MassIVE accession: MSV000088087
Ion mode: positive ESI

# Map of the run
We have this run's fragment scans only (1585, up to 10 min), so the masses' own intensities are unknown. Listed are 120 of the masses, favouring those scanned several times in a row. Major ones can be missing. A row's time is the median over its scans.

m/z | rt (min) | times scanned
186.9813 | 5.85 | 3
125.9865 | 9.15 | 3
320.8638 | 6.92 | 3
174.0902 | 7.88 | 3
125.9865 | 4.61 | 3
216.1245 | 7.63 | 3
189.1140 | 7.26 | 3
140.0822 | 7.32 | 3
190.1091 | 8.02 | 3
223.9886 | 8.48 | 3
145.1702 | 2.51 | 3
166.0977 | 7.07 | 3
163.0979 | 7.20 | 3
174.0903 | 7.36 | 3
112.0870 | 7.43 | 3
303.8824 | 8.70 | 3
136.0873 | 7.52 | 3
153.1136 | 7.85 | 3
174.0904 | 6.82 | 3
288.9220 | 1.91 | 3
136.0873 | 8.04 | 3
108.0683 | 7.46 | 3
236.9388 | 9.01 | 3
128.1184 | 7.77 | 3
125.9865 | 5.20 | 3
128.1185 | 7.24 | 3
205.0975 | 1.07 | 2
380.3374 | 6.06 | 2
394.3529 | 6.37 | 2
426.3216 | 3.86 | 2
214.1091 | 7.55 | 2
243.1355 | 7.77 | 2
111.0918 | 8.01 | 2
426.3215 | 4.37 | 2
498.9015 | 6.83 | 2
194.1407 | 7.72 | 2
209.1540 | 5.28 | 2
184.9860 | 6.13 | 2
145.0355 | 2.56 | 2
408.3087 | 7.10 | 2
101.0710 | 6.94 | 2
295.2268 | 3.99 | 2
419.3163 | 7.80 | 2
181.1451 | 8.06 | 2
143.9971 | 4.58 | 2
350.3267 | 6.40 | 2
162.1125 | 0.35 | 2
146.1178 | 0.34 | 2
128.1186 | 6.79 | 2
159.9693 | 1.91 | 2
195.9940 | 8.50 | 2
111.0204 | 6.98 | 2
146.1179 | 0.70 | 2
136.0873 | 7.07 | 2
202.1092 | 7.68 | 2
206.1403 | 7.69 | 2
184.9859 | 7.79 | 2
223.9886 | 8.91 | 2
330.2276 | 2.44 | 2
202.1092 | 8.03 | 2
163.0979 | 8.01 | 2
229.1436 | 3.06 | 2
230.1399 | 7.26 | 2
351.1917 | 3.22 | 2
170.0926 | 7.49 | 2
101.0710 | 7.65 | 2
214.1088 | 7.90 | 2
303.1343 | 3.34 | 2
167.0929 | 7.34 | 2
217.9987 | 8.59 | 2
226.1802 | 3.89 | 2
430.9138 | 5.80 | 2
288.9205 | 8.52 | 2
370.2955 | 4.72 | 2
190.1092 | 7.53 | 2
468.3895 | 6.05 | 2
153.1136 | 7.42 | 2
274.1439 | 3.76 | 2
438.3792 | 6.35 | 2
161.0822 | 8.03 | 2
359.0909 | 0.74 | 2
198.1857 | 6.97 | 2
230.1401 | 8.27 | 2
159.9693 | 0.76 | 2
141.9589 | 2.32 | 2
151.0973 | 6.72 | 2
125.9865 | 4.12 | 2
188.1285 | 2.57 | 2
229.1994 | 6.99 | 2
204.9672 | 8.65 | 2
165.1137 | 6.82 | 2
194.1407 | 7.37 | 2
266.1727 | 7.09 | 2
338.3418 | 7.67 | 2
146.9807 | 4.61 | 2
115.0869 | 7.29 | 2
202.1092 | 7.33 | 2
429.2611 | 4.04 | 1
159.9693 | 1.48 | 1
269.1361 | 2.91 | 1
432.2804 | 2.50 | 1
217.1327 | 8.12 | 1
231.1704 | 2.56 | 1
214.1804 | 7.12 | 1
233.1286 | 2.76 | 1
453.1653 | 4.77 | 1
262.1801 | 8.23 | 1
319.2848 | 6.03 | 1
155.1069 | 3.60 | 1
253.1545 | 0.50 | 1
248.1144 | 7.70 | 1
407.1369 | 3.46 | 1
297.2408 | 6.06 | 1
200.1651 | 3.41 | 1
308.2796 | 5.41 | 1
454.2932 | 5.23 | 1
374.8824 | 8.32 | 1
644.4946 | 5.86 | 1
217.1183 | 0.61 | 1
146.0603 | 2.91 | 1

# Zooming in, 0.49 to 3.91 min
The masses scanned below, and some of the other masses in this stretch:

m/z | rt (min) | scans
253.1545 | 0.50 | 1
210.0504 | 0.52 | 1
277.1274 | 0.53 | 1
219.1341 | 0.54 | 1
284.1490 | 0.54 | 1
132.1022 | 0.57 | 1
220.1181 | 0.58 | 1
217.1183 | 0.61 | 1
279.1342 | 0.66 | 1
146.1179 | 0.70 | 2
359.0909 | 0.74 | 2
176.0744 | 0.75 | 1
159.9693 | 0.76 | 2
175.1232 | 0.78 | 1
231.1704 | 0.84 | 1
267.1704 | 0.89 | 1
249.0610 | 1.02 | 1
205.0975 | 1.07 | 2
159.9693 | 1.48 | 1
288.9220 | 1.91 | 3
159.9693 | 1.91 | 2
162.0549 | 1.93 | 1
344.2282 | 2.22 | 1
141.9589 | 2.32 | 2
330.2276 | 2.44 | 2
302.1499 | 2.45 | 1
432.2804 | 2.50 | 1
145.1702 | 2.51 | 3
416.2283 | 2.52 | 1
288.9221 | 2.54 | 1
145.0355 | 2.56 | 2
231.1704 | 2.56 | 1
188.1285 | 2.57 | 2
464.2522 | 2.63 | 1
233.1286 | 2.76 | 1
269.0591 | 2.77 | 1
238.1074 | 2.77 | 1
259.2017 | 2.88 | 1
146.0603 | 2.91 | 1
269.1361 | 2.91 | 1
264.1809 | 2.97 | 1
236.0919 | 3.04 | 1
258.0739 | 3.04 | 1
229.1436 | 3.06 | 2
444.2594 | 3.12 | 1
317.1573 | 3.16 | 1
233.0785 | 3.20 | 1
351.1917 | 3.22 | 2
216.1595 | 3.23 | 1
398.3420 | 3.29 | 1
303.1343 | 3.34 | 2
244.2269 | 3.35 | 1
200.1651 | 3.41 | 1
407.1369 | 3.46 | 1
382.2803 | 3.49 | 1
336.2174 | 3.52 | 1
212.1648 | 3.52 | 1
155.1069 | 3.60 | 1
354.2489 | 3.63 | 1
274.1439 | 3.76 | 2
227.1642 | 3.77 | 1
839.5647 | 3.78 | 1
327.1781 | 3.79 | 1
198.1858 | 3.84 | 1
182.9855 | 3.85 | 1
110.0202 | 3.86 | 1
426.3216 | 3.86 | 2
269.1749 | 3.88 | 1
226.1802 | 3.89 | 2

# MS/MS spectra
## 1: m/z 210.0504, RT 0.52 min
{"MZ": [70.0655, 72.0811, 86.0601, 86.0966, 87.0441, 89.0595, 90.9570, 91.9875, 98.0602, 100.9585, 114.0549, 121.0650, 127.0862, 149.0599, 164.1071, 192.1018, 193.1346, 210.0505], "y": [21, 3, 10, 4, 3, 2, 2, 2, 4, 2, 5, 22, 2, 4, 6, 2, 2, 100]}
Small ions: 114.0549 C5H8NO2+, 87.0441 C4H7O2+, 86.0601 C4H8NO+.

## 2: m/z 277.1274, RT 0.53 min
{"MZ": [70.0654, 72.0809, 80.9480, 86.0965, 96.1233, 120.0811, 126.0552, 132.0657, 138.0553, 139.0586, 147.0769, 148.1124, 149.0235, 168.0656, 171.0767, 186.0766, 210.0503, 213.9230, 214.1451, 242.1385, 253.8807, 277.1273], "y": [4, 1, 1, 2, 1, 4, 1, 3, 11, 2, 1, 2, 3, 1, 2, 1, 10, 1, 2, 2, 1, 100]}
Small ions: 171.0767 C7H11N2O3+, 168.0656 C8H10NO3+, 147.0769 C5H11N2O3+, 138.0553 C7H8NO2+, 132.0657 C5H10NO3+, 126.0552 C6H8NO2+, 120.0811 C8H10N+, 86.0965 C5H12N+, 72.0809 C4H10N+, 70.0654 C4H8N+.

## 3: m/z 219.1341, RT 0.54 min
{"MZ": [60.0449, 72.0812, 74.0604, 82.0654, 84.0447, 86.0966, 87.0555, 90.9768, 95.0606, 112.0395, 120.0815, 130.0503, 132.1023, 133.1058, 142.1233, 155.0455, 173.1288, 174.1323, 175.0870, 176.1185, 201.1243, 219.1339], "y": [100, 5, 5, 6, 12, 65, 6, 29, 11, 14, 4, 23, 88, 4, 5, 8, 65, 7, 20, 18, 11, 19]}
Level 3: C9H18N2O4 | [M+H]+ | Serylleucine or isomer | CC(C)CC(NC(=O)C(N)CO)C(=O)O Ambiguous: Ser-Ile (CCC(C)C(NC(=O)C(N)CO)C(=O)O) fits too.
Fragment ions:
- 219.1339 = C9H19N2O4+ precursor
- 201.1243 = C9H17N2O3+ (loss of H2O)
- 173.1288 = C8H17N2O2+ (loss of CH2O2)
- 132.1023 = C6H14NO2+ (loss of C3H5NO2)
- 87.0555 = C3H7N2O+
- 86.0966 = C5H12N+
- 74.0604 = C3H8NO+
- 72.0812 = C4H10N+
- 60.0449 = C2H6NO+

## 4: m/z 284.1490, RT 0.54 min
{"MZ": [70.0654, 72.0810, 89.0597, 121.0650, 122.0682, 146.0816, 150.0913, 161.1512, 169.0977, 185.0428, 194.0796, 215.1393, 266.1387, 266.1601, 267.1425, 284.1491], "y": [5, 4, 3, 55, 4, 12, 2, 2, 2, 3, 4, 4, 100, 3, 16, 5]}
Ion C14H22NO5+, likely [M+H]+ of C14H21NO5; structure open. Estimated probability 0.90.
Fragment ions:
- 284.1491 = C14H22NO5+ precursor
- 266.1387 = C14H20NO4+ (loss of H2O)
- 146.0816 = C6H12NO3+
- 121.0650 = C8H9O+
- 70.0654 = C4H8N+

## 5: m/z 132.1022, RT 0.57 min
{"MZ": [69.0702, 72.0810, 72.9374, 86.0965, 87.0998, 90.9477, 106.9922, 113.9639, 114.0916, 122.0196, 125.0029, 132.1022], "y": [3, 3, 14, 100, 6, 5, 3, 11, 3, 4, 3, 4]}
Ion C6H14NO2+, likely [M+H]+ of C6H13NO2; structure open. Estimated probability 0.99. Likely class: Carboxylic acids and derivatives.
Fragment ions:
- 132.1022 = C6H14NO2+ precursor
- 86.0965 = C5H12N+ (loss of CH2O2)
Structure candidates for C6H13NO2 [M+H]+, most likely first:
- Leucine, CC(C)CC(N)C(=O)O (15%)
- Isoleucine, CCC(C)C(N)C(=O)O (12%)
- Norleucine, CCCCC(N)C(=O)O (5%)
- not listed (68%)

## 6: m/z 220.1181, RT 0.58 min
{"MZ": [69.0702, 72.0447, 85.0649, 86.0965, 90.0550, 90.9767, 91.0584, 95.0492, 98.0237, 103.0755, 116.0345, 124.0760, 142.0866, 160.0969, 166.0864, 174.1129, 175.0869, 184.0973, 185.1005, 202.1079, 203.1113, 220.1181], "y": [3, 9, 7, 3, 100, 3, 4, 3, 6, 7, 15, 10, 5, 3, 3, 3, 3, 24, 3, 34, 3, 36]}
[M+H]+, C9H17NO5, CC(C)(CO)C(O)C(=O)NCCC(=O)O, pantothenic acid [level 2].
Fragment ions:
- 220.1181 = C9H18NO5+ precursor
- 202.1079 = C9H16NO4+ (loss of H2O)
- 184.0973 = C9H14NO3+ (loss of 2 H2O)
- 174.1129 = C8H16NO3+ (loss of CH2O2)
- 166.0864 = C9H12NO2+ (loss of 3 H2O)
- 160.0969 = C7H14NO3+ (*CNC(=O)C(O)C(C)(C)CO)
- 142.0866 = C7H12NO2+ (loss of C2H6O3)
- 124.0760 = C7H10NO+
- 116.0345 = C4H6NO3+ (*C(=O)NCCC(=O)O)
- 103.0755 = C5H11O2+ (*C(O)C(C)(C)CO)
- 98.0237 = C4H4NO2+
- 95.0492 = C6H7O+
- 90.0550 = C3H8NO2+
- 86.0965 = C5H12N+
- 85.0649 = C5H9O+
- 72.0447 = C3H6NO+
- 69.0702 = C5H9+

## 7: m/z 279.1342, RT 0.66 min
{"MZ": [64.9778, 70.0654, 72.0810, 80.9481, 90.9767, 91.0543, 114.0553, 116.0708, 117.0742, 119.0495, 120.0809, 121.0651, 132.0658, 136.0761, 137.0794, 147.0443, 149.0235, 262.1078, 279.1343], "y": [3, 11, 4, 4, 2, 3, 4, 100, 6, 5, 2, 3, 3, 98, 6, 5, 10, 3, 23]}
tyrosyl-proline, C14H18N2O4, [M+H]+, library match (level 2). SMILES NC(Cc1ccc(O)cc1)C(=O)N1CCCC1C(=O)O A positional isomer or stereoisomer could give the same spectrum.
Fragment ions:
- 279.1343 = C14H19N2O4+ precursor
- 262.1078 = C14H16NO4+ (loss of NH3)
- 149.0235 = C8H5O3+
- 147.0443 = C9H7O2+
- 136.0761 = C8H10NO+ tyrosine immonium
- 121.0651 = C8H9O+
- 120.0809 = C8H10N+ phenylalanine immonium
- 119.0495 = C8H7O+
- 116.0708 = C5H10NO2+ (*N1CCCC1C(=O)O)
- 114.0553 = C5H8NO2+ (*N1CCCC1C(=O)O)
- 91.0543 = C7H7+ benzyl/tropylium
- 72.0810 = C4H10N+
- 70.0654 = C4H8N+ pyrrolinium (proline/pyrrolidine immonium)

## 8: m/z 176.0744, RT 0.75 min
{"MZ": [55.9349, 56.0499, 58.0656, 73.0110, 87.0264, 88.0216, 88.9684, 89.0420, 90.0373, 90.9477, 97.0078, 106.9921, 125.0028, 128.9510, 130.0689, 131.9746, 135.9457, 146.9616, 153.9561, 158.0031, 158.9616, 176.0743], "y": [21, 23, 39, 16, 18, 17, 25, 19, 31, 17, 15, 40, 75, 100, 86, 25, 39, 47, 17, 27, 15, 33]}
Ion formula probably C7H14NO2S+. The call may need more than this one scan. Some main peaks are unassigned, so the spectrum may be mixed.

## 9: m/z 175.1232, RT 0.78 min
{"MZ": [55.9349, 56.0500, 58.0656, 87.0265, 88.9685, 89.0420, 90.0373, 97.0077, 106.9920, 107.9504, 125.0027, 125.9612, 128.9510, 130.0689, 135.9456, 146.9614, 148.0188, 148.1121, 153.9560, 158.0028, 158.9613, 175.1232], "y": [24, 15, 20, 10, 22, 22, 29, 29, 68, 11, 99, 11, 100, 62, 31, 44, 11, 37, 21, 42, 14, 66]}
Ion formula C11H15N2+; adduct and structure open. Possibly formed in the source. Some main peaks are unassigned, so the spectrum may be mixed.

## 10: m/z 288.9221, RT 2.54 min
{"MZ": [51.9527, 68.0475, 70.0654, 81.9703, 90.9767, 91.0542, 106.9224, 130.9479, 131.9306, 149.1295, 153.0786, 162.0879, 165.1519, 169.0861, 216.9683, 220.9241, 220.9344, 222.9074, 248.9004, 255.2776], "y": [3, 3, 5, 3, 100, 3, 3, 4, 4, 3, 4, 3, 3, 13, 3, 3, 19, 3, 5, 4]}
Reads as inorganic or metal-containing ion. Estimated probability 0.80.

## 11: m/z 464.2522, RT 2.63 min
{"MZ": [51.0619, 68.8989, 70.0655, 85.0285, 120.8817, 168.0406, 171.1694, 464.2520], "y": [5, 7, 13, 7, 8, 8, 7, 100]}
Ion formula C25H35N3NaO4+; adduct and structure open. This ion alone may not settle the call.

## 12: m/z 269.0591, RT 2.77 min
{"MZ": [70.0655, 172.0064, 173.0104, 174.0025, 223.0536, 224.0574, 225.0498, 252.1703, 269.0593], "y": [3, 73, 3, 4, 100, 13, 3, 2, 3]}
Ion formula probably C11H13N2O4S+. Estimated probability 0.69.
Fragment ions:
- 269.0593 = C11H13N2O4S+ precursor
- 223.0536 = C10H11N2O2S+ (loss of CH2O2)
- 172.0064 = C6H6NO3S+ (loss of C5H7NO)

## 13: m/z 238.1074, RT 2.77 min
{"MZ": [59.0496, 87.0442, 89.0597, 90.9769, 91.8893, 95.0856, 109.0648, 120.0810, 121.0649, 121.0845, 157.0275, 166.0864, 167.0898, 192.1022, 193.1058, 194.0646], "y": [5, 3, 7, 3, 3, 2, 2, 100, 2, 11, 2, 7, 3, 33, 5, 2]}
Tentatively N-lactoyl-phenylalanine, CC(O)C(=O)NC(Cc1ccccc1)C(=O)O (C12H15NO4, [M+H]+). Estimated probability 0.58. Likely class: Carboxylic acids and derivatives.
Fragment ions:
- 192.1022 = C11H14NO2+ (loss of CH2O2)
- 166.0864 = C9H12NO2+ (loss of C3H4O2)
- 120.0810 = C8H10N+
- 89.0597 = C4H9O2+
- 59.0496 = C3H7O+
Structure candidates for C12H15NO4 [M+H]+, most likely first:
- N-lactoyl-phenylalanine, CC(O)C(=O)NC(Cc1ccccc1)C(=O)O (58%)
- 3-hydroxypropionyl phenylalanine, O=C(CCO)NC(Cc1ccccc1)C(=O)O (7%)
- not listed (35%)

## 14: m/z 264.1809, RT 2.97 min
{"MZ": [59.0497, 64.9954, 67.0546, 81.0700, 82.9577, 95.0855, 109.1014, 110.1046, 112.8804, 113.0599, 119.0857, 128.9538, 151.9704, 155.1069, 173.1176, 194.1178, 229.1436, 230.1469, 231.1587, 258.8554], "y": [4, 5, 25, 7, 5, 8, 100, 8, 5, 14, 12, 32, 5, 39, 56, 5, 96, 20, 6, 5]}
Tentatively the lipid MG 9:1;O (C12H22O5, [M+NH4]+). Estimated probability 0.54.
Fragment ions:
- 229.1436 = C12H21O4+ (loss of H2O + NH3)
- 194.1178 = C11H16NO2+
- 173.1176 = C9H17O3+ (loss of C3H9NO2)
- 155.1069 = C9H15O2+
- 119.0857 = C9H11+
- 113.0599 = C6H9O2+
- 109.1014 = C8H13+
- 95.0855 = C7H11+
- 81.0700 = C6H9+
- 67.0546 = C5H7+
- 59.0497 = C3H7O+

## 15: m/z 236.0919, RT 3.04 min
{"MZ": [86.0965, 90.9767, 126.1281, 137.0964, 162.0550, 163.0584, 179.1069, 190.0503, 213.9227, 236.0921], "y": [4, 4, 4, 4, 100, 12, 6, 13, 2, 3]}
Ion C12H14NO4+, likely [M+H]+ of C12H13NO4; structure open. Estimated probability 0.87.
Fragment ions:
- 236.0921 = C12H14NO4+ precursor
- 190.0503 = C10H8NO3+ (loss of C2H6O)
- 162.0550 = C9H8NO2+ (loss of C3H6O2)
- 137.0964 = C9H13O+ (loss of C3HNO3)

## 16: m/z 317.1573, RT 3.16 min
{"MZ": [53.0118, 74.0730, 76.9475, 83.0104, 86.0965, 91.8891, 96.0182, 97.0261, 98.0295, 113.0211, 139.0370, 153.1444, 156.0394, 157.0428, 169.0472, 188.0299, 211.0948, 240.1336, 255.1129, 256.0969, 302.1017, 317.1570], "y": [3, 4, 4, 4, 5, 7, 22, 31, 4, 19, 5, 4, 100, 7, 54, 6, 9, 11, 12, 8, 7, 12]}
Ranked ion formulas (unconfirmed): C13H26NaO7+ 0.09.

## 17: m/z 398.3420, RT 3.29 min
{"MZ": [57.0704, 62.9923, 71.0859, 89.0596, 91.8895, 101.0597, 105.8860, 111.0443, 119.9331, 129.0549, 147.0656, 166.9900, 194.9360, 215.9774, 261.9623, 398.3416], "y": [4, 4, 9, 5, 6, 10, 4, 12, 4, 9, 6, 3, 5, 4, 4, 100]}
Ion formula probably C27H44NO+. The call may need more than this one scan.

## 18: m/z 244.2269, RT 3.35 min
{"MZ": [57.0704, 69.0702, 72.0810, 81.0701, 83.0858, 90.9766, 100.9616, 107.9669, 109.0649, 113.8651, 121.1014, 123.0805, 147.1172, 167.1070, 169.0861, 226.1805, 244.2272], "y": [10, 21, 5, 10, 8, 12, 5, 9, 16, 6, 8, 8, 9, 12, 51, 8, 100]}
Small ions: 83.0858 C6H11+, 72.0810 C4H10N+, 69.0702 C5H9+, 57.0704 C4H9+.

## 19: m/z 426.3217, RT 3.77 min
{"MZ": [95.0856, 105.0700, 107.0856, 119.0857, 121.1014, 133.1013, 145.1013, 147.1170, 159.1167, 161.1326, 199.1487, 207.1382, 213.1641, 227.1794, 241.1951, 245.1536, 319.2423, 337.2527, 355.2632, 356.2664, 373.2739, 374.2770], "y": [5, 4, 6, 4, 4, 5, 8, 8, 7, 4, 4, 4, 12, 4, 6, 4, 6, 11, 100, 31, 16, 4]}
C24H40O5, seen as [M+NH4]+. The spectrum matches cholic acid, CC(CCC(=O)O)C1CCC2C3C(O)CC4CC(O)CCC4(C)C3CC(O)C12C (MSI level 2). (Lipids and lipid-like molecules / Steroids and steroid derivatives).
Fragment ions:
- 373.2739 = C24H37O3+ (loss of 2 H2O + NH3)
- 355.2632 = C24H35O2+
- 337.2527 = C24H33O+
- 227.1794 = C17H23+
- 213.1641 = C16H21+
- 207.1382 = C13H19O2+
- 199.1487 = C15H19+
- 161.1326 = C12H17+
- 159.1167 = C12H15+
- 147.1170 = C11H15+
- 145.1013 = C11H13+
- 133.1013 = C10H13+
- 121.1014 = C9H13+
- 119.0857 = C9H11+
- 107.0856 = C8H11+
- 105.0700 = C8H9+
- 95.0856 = C7H11+

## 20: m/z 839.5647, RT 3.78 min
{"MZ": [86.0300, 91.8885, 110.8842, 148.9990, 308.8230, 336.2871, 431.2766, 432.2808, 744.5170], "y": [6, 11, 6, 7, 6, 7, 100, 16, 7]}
Appears at about the same time as scan 19, and the two masses fit one molecule, C24H40O5, as [M+NH4]+ there and [2M+Na]+ here. That would make the ion C48H80NaO10+.
Fragment ions:
- 431.2766 = C24H40NaO5+

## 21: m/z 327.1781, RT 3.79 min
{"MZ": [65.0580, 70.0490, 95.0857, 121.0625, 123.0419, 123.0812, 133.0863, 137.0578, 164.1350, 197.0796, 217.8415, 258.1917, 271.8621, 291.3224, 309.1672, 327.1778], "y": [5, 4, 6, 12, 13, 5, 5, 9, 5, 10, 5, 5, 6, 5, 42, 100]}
Ion formula probably C15H28NaO6+. Estimated probability 0.76.
Fragment ions:
- 327.1778 = C15H28NaO6+ precursor
- 309.1672 = C15H26NaO5+ (loss of H2O)
- 197.0796 = C8H14NaO4+
- 137.0578 = C6H10NaO2+
- 133.0863 = C6H13O3+
- 123.0812 = C8H11O+
- 123.0419 = C5H8NaO2+
- 121.0625 = C6H10NaO+
- 95.0857 = C7H11+

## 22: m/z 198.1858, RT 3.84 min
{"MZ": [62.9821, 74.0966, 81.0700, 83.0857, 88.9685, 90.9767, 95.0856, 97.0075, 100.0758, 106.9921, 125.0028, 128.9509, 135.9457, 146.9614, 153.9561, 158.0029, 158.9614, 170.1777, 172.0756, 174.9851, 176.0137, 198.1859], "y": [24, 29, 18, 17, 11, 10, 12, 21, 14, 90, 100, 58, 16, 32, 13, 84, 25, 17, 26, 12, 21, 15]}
Ion formula C12H24NO+; adduct and structure open. This scan alone may not settle the call. Some main peaks are unassigned, so the spectrum may be mixed.

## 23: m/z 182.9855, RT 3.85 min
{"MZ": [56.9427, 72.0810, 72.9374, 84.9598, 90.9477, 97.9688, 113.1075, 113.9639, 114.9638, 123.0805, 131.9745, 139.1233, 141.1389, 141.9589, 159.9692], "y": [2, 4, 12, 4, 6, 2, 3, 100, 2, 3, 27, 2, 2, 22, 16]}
Reads as inorganic or metal-containing ion. Estimated probability 0.80.

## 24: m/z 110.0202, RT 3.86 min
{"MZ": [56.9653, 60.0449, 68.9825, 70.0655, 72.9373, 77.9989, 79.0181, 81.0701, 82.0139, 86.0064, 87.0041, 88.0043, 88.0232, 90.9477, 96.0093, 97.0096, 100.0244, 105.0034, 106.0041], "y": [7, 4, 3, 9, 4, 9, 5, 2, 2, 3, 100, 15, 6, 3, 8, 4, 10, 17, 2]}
Reads as inorganic or metal-containing ion. Estimated probability 0.91.

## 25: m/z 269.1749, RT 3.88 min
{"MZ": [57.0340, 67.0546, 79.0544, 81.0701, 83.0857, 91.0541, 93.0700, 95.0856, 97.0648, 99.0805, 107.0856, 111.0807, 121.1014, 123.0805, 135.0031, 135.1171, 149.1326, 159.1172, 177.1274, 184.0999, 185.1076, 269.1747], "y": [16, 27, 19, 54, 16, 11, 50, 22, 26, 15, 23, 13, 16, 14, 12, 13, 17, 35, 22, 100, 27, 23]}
Ion formula C15H25O4+; adduct and structure open. Estimated probability 0.95.
Fragment ions:
- 269.1747 = C15H25O4+ precursor
- 177.1274 = C12H17O+ (loss of C3H8O3)
- 159.1172 = C12H15+
- 149.1326 = C11H17+
- 135.1171 = C10H15+
- 123.0805 = C8H11O+
- 121.1014 = C9H13+
- 111.0807 = C7H11O+
- 107.0856 = C8H11+
- 99.0805 = C6H11O+
- 97.0648 = C6H9O+
- 95.0856 = C7H11+
- 93.0700 = C7H9+
- 91.0541 = C7H7+
- 83.0857 = C6H11+
- 81.0701 = C6H9+
- 79.0544 = C6H7+
- 67.0546 = C5H7+
- 57.0340 = C3H5O+

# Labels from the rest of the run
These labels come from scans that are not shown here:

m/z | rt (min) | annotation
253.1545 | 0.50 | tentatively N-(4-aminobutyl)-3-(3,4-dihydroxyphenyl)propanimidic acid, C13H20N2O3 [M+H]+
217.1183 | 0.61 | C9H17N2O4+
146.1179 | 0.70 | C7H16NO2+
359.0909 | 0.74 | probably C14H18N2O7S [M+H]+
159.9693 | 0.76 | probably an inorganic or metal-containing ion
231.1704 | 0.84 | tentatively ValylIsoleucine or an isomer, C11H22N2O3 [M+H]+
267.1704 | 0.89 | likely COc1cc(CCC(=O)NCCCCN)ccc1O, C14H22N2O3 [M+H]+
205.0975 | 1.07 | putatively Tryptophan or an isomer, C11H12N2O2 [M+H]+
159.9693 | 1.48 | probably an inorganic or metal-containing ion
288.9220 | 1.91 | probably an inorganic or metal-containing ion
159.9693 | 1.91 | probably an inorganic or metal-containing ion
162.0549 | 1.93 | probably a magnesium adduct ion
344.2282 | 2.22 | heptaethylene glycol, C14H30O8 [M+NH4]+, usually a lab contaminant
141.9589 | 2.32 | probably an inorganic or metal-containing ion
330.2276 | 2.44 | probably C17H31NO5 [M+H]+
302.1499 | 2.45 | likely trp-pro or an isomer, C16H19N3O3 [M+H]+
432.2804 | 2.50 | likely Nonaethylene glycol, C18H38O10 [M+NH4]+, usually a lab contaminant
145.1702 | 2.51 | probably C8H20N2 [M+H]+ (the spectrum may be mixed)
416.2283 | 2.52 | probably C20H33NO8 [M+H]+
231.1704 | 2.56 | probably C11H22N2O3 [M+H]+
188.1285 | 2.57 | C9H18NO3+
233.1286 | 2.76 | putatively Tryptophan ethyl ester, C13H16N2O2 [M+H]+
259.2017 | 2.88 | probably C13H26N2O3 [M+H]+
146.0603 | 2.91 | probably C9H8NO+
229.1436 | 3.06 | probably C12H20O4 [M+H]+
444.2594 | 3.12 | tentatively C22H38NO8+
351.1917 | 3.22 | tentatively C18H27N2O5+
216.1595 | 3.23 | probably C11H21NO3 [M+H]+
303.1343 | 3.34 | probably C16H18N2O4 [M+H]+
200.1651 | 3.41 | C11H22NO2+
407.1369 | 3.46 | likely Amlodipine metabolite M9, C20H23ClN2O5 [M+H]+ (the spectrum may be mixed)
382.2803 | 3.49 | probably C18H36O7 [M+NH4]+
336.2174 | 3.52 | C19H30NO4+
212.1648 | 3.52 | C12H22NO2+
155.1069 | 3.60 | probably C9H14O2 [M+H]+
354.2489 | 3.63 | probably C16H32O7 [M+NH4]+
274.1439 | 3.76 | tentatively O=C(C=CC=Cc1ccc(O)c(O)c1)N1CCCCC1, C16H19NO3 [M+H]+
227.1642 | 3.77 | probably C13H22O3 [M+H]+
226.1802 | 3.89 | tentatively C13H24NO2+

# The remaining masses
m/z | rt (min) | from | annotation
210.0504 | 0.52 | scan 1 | unlabelled
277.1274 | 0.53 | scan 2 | unlabelled
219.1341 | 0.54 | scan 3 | tentatively Serylleucine or an isomer, C9H18N2O4 [M+H]+
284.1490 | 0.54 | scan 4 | probably C14H21NO5 [M+H]+
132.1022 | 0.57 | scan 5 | probably C6H13NO2 [M+H]+
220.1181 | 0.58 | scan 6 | putatively pantothenic acid, C9H17NO5 [M+H]+
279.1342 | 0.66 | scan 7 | putatively tyrosyl-proline, C14H18N2O4 [M+H]+
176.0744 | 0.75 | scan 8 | tentatively C7H14NO2S+ (the spectrum may be mixed)
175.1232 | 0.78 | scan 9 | probably C11H15N2+ (the spectrum may be mixed)
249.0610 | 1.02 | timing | probably [M+2Na-H]+ of the molecule that gives 205.0975 (putatively Tryptophan or an isomer)
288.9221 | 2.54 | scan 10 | probably an inorganic or metal-containing ion
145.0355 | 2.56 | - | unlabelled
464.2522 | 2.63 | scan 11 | probably C25H35N3NaO4+
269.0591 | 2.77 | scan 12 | tentatively C11H13N2O4S+
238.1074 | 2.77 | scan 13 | tentatively N-lactoyl-phenylalanine, C12H15NO4 [M+H]+
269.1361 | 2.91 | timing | probably [M+Na]+ of the molecule that gives 264.1809 (tentatively MG 9:1;O)
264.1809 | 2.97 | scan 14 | tentatively MG 9:1;O, C12H22O5 [M+NH4]+
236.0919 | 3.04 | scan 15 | probably C12H13NO4 [M+H]+
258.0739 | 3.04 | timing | probably [M+Na]+ of the molecule that gives 236.0919 (C12H13NO4)
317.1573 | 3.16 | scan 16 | unlabelled
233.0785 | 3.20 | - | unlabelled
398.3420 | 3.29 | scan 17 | tentatively C27H44NO+
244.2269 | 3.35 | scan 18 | unlabelled
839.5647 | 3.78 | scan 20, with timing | probably [2M+Na]+ of the molecule that gives 426.3216 (putatively cholic acid)
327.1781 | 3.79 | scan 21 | tentatively C15H28NaO6+
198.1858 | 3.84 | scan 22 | probably C12H24NO+ (the spectrum may be mixed)
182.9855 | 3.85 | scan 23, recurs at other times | probably an inorganic or metal-containing ion (perhaps background, or a peak's tail)
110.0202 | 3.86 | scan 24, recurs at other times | probably an inorganic or metal-containing ion (perhaps background, or a peak's tail)
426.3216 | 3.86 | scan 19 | putatively cholic acid, C24H40O5 [M+NH4]+
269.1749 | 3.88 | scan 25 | C15H25O4+

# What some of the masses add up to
- At 1.07 min, 2 masses probably come from one molecule, putatively Tryptophan or an isomer (C11H12N2O2): 205.0975 [M+H]+ and 249.0610 [M+2Na-H]+.
- At 2.97 min, 2 masses probably come from one molecule, tentatively MG 9:1;O (C12H22O5): 264.1809 [M+NH4]+ and 269.1361 [M+Na]+.
- At 3.04 min, 2 masses probably come from one molecule, C12H13NO4: 236.0919 [M+H]+ and 258.0739 [M+Na]+.
- At 3.86 min, 2 masses probably come from one molecule, putatively cholic acid (C24H40O5): 426.3216 [M+NH4]+ and 839.5647 [2M+Na]+.